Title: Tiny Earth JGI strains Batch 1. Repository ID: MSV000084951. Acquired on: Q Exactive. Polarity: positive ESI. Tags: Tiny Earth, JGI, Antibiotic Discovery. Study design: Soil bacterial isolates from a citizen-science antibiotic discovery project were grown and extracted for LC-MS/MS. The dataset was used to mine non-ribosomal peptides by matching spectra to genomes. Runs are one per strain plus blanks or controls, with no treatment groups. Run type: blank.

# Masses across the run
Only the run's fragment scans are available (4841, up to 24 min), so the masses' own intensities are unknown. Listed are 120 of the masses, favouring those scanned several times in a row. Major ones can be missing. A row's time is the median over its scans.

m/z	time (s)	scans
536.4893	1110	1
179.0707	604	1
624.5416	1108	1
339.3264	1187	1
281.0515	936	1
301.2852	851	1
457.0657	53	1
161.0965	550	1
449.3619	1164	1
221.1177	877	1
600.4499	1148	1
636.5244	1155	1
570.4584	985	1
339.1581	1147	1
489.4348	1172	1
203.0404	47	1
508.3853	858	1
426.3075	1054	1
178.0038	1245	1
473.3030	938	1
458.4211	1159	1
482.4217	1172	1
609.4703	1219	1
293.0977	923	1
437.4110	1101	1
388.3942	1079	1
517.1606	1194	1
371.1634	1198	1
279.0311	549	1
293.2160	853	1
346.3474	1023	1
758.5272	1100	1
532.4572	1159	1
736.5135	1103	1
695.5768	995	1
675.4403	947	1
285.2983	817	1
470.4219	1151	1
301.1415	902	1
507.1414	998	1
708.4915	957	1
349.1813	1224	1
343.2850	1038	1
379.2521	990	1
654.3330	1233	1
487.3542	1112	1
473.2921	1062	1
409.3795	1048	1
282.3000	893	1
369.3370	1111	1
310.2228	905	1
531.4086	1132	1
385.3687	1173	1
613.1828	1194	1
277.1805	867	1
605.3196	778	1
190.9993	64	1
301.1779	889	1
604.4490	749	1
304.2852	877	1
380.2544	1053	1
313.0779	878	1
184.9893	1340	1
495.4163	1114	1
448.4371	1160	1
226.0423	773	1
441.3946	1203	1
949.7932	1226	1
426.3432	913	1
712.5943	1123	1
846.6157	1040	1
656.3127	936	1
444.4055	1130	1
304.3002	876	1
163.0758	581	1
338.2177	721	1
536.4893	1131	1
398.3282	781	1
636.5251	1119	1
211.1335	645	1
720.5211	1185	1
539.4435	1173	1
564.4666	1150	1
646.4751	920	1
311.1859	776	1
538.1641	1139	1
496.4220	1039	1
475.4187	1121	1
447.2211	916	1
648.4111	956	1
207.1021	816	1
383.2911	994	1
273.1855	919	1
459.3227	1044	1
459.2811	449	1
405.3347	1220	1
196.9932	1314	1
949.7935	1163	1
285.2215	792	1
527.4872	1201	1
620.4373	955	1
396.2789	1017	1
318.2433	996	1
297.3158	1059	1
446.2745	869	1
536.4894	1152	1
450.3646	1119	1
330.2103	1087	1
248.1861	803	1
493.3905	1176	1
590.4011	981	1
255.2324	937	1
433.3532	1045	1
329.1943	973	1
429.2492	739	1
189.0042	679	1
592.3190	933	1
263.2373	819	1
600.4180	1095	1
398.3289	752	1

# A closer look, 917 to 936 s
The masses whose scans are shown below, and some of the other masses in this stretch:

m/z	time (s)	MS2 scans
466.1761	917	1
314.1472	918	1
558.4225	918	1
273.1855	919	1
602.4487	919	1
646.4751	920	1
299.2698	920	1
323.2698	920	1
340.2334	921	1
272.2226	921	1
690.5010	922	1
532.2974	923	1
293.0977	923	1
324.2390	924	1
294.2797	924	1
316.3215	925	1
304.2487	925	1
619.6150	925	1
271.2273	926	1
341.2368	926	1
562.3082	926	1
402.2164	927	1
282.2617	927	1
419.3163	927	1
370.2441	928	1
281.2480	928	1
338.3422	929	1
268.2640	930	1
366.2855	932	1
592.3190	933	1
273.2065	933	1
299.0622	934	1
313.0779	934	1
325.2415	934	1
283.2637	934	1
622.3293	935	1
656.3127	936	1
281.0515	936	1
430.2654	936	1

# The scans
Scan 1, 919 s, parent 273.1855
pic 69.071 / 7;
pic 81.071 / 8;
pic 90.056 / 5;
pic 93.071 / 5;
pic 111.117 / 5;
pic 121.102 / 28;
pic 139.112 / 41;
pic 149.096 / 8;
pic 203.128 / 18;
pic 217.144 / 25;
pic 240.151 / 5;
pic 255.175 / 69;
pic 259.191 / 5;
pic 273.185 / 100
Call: The ion is C18H25O2+. Estimated probability 0.99.

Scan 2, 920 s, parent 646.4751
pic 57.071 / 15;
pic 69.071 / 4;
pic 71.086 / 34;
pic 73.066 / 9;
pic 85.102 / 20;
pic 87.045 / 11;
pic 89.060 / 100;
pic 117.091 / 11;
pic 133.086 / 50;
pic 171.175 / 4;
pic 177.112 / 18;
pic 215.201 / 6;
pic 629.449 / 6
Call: Level 3: related to the [M+NH4]+ ion of Polidocanol, CCCCCCCCCCCCOCCOCCOCCOCCOCCOCCOCCOCCOCCO, with +CH2O2 (+46.0055 Da). So [M+NH4]+ of C31H64O12. Treat the relationship as a lead only.

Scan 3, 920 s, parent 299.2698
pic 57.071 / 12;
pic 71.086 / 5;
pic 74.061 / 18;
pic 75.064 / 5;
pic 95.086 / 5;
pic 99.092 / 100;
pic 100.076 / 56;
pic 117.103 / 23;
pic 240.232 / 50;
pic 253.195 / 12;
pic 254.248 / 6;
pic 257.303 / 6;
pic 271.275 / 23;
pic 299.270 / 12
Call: Ion C17H35N2O2+, likely [M+H]+ of C17H34N2O2; structure open. Estimated probability 0.91.
Chance of each structure for C17H34N2O2 [M+H]+: CCCCCCCCCCCC(=O)NCCCN(C)C=O (in silico) (8%) | CCCCCCCCCCCC(=O)NCCCCNC=O (in silico) (3%) | none of these (89%)

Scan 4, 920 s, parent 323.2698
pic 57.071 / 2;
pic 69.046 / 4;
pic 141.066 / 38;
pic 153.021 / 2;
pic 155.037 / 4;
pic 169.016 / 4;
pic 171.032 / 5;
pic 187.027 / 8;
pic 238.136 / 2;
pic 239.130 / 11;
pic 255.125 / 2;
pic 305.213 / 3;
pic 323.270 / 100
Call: By mass alone: 141.066 C6H9N2O2+, 69.046 C3H5N2+, 57.071 C4H9+. Formula candidates: C19H35N2O2+, score 0.34.

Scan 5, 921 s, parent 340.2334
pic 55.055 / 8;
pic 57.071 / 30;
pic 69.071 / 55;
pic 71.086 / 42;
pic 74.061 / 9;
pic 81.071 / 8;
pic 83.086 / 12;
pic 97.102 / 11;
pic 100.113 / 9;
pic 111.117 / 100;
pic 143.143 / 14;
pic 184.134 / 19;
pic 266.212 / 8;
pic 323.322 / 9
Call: Tentative composition C15H34NO7+. Estimated probability 0.64.

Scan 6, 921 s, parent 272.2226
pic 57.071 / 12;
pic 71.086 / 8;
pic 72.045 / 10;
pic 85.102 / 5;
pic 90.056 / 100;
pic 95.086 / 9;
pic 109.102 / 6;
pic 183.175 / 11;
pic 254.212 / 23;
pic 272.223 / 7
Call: Mass differences fit H2O to 254.212. Likely 3-(dodecanoylamino)propanoic acid, CCCCCCCCCCCC(=O)NCCC(=O)O or a close isomer (C15H29NO3, [M+H]+). Estimated probability 0.71. Likely class: Fatty Acyls.

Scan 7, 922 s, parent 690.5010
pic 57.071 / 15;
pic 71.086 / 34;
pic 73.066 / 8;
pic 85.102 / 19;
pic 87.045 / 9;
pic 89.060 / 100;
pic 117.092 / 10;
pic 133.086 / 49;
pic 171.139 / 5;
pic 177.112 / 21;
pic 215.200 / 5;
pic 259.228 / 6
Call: Tentatively CCCCCCCCCOCCOCCOCCOCCOCCOCCOCCOCCOCCOCCOCCOCCO (C33H68O13, [M+NH4]+). Estimated probability 0.53. Likely class: Organooxygen compounds.
Chance of each structure for C33H68O13 [M+NH4]+: CCCCCCCCCOCCOCCOCCOCCOCCOCCOCCOCCOCCOCCOCCOCCO (53%) | none of these (47%)

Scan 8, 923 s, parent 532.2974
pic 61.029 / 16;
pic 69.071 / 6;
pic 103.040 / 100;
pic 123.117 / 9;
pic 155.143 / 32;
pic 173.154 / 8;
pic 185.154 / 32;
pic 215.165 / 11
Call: By mass alone: 123.117 C9H15+, 103.040 C4H7O3+, 69.071 C5H9+, 61.029 C2H5O2+. Formula candidates: C22H46NO13+, score 0.56. If right, neutral C22H42O13, [M+NH4]+.

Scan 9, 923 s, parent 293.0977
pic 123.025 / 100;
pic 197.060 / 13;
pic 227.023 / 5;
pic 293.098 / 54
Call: Ion C19H14FO2+, likely [M+H]+ of C19H13FO2; structure open. Estimated probability 0.70.
Chance of each structure for C19H13FO2 [M+H]+: (4-phenylphenyl) 4-fluorobenzoate, O=C(Oc1ccc(-c2ccccc2)cc1)c1ccc(F)cc1 (27%) | (4-fluorophenyl)-(4-phenoxyphenyl)methanone, O=C(c1ccc(F)cc1)c1ccc(Oc2ccccc2)cc1 (12%) | (4-phenylphenyl) 3-fluorobenzoate, O=C(Oc1ccc(-c2ccccc2)cc1)c1cccc(F)c1 (6%) | (4-phenylphenyl) 2-fluorobenzoate, O=C(Oc1ccc(-c2ccccc2)cc1)c1ccccc1F (3%) | none of these (52%)

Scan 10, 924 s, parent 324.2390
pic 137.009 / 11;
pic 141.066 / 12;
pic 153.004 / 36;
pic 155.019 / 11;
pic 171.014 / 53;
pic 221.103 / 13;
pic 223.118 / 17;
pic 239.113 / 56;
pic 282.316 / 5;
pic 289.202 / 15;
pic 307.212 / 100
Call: Mass differences fit NH3 to 307.212, H2O + NH3 to 289.202. By mass alone: 141.066 C6H9N2O2+.

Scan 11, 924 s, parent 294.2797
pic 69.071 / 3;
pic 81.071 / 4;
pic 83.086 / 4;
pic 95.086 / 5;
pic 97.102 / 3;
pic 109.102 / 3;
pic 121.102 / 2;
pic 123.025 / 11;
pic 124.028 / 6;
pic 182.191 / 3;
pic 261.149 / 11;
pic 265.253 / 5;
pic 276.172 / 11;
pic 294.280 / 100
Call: Tentative composition C19H36NO+. Estimated probability 0.59.
Chance of each structure for C19H35NO [M+H]+: hydroxy perhexiline, OC1CCC(C(CC2CCCCN2)C2CCCCC2)CC1 (38%) | none of these (62%)

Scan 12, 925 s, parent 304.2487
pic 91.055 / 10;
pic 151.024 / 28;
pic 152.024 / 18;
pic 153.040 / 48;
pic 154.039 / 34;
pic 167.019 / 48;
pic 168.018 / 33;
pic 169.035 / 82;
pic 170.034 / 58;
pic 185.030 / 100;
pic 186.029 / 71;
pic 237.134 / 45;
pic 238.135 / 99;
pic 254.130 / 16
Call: The ion is C16H34NO4+. This scan alone may not settle the call. Some main peaks are unassigned, so the spectrum may be mixed.

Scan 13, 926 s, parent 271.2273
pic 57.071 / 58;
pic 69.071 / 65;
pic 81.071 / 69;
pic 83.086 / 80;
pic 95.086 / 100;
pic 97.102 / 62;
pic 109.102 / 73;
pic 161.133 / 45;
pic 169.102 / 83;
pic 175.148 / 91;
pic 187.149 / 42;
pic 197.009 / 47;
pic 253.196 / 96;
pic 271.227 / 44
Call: The ion is C16H31O3+. Estimated probability 0.91.

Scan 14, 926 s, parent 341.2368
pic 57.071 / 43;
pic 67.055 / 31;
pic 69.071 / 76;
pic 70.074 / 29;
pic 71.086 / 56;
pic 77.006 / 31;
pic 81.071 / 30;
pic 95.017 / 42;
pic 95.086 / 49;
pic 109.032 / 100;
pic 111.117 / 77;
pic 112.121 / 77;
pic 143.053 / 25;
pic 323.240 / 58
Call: By mass alone: 111.117 C8H15+, 95.086 C7H11+, 71.086 C5H11+, 69.071 C5H9+, 57.071 C4H9+.

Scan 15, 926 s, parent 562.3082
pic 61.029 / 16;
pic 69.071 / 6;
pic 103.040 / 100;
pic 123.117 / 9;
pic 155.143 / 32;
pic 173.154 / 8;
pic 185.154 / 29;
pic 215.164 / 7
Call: By mass alone: 173.154 C10H21O2+, 123.117 C9H15+, 103.040 C4H7O3+, 69.071 C5H9+, 61.029 C2H5O2+. Formula candidates: C23H48NO14+, score 0.56. If right, neutral C23H44O14, [M+NH4]+.

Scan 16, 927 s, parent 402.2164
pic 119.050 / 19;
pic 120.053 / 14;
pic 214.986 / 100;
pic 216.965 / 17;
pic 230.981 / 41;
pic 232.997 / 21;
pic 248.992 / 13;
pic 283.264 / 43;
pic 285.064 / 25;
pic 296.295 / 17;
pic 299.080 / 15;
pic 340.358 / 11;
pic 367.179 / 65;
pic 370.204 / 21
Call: Mass differences fit H2O + NH3 to 367.179.

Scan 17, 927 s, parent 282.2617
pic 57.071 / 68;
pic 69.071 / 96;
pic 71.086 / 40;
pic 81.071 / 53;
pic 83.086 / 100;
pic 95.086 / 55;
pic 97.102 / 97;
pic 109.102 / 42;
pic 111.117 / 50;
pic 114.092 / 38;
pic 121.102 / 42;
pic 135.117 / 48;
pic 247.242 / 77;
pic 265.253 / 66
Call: By mass alone: 81.071 C6H9+, 71.086 C5H11+, 69.071 C5H9+, 57.071 C4H9+.

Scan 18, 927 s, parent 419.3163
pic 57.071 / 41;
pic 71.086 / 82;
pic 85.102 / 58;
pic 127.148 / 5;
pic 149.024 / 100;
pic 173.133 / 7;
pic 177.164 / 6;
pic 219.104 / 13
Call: Ion C26H43O4+, likely [M+H]+ of C26H42O4; structure open. Estimated probability 0.96. Likely class: Benzene and substituted derivatives.

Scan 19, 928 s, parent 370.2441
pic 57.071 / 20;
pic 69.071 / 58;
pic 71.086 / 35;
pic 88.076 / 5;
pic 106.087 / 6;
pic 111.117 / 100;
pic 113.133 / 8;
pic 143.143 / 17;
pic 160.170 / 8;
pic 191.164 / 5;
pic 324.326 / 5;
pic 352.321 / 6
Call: Tentative composition C16H36NO8+. Estimated probability 0.60.

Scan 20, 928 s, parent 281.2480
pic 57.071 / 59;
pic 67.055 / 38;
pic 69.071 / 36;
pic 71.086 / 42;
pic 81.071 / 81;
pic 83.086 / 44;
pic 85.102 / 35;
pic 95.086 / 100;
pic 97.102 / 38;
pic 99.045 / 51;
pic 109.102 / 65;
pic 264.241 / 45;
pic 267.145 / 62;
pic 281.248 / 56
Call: The ion is C18H33O2+. Estimated probability 1.00.

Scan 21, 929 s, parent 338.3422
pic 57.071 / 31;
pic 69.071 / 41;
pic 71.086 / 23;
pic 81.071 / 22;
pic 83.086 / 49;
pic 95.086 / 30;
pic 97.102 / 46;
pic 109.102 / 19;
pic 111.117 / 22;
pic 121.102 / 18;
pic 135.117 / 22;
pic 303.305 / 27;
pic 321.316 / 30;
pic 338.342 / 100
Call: The ion is C22H44NO+. Estimated probability 1.00. Likely class: Fatty Acyls.

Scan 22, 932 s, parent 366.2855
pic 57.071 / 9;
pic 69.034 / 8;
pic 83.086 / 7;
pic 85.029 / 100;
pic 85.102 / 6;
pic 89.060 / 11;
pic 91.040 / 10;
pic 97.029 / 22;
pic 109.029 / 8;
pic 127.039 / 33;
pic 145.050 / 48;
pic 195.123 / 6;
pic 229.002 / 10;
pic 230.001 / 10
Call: Tentatively Lauryl glucoside, CCCCCCCCCCCCOC1OC(CO)C(O)C(O)C1O or a related isomer (C18H36O6, [M+NH4]+). Estimated probability 0.50.
Chance of each structure for C18H36O6 [M+NH4]+: Lauryl glucoside, CCCCCCCCCCCCOC1OC(CO)C(O)C(O)C1O (34%) | 2-dodecan-2-yloxy-6-(hydroxymethyl)oxane-3,4,5-triol, CCCCCCCCCCC(C)OC1OC(CO)C(O)C(O)C1O (4%) | none of these (62%)

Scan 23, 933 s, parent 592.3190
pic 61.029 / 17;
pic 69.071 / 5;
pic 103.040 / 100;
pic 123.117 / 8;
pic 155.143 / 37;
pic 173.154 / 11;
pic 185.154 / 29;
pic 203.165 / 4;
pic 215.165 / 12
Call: Tentative composition C24H50NO15+. Estimated probability 0.66.

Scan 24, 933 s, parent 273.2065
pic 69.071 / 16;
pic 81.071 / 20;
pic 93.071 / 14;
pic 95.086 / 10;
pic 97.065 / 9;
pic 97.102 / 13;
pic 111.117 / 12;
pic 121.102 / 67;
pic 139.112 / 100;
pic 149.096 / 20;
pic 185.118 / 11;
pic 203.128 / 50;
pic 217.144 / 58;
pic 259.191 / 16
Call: Mass differences fit C4H8 to 217.144. Tentatively 10-O-butyl 1-O-methyl decanedioate, CCCCOC(=O)CCCCCCCCC(=O)OC or a related isomer (C15H28O4, [M+H]+). Estimated probability 0.52. Likely class: Fatty Acyls.
Chance of each structure for C15H28O4 [M+H]+: 10-O-butyl 1-O-methyl decanedioate, CCCCOC(=O)CCCCCCCCC(=O)OC (29%) | none of these (71%)

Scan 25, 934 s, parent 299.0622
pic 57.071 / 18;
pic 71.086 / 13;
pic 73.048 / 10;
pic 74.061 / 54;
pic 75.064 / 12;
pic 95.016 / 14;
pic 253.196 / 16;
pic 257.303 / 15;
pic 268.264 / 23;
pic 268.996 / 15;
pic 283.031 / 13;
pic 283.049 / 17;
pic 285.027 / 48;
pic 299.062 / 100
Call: By mass alone: 74.061 C3H8NO+, 71.086 C5H11+, 57.071 C4H9+.

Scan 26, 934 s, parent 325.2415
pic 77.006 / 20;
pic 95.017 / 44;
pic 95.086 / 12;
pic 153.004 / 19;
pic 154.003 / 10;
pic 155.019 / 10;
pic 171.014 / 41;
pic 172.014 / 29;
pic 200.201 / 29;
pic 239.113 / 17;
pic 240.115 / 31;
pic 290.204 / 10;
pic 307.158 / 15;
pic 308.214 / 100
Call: By mass alone: 95.086 C7H11+.

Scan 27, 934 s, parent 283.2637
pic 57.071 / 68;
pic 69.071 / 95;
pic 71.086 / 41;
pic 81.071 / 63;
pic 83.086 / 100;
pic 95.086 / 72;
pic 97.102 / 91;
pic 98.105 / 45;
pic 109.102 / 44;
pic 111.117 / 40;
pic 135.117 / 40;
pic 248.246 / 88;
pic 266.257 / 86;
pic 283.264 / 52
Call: The ion is C18H35O2+. Estimated probability 1.00.

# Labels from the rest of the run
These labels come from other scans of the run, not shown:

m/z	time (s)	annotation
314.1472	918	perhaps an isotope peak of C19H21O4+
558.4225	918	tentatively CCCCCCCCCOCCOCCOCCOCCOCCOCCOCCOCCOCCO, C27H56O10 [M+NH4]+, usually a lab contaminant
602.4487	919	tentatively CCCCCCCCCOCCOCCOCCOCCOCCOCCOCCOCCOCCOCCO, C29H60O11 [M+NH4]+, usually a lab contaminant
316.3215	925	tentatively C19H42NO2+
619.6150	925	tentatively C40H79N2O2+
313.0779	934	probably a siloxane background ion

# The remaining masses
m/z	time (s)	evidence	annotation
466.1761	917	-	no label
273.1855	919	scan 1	C18H25O2+
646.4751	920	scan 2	probably C31H64O12 [M+NH4]+, in a PEG-type series, so probably a contaminant
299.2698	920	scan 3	probably C17H34N2O2 [M+H]+
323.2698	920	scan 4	no label
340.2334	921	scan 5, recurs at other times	tentatively C15H34NO7+ (perhaps background, or a peak's tail)
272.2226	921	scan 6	likely 3-(dodecanoylamino)propanoic acid or an isomer, C15H29NO3 [M+H]+
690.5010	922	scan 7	tentatively CCCCCCCCCOCCOCCOCCOCCOCCOCCOCCOCCOCCOCCOCCOCCO, C33H68O13 [M+NH4]+, usually a lab contaminant
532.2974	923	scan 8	no label
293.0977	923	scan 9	probably C19H13FO2 [M+H]+
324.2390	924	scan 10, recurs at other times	no label (perhaps background, or a peak's tail)
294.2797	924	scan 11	tentatively C19H36NO+
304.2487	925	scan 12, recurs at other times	probably C16H34NO4+ (the spectrum may be mixed) (perhaps background, or a peak's tail)
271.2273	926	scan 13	C16H31O3+
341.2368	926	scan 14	no label
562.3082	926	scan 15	no label
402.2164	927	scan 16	no label
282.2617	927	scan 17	no label
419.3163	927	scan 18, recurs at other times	probably C26H42O4 [M+H]+ (perhaps background, or a peak's tail)
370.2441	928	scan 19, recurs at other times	tentatively C16H36NO8+ (perhaps background, or a peak's tail)
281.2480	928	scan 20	C18H33O2+
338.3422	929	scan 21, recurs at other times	C22H44NO+ (perhaps background, or a peak's tail)
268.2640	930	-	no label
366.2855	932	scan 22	tentatively Lauryl glucoside or an isomer, C18H36O6 [M+NH4]+, usually a lab contaminant
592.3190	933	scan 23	tentatively C24H50NO15+
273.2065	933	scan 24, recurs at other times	tentatively 10-O-butyl 1-O-methyl decanedioate or an isomer, C15H28O4 [M+H]+ (perhaps background, or a peak's tail)
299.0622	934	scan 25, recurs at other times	no label (perhaps background, or a peak's tail)
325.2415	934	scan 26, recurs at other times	no label (perhaps background, or a peak's tail)
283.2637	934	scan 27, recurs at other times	C18H35O2+ (perhaps background, or a peak's tail)
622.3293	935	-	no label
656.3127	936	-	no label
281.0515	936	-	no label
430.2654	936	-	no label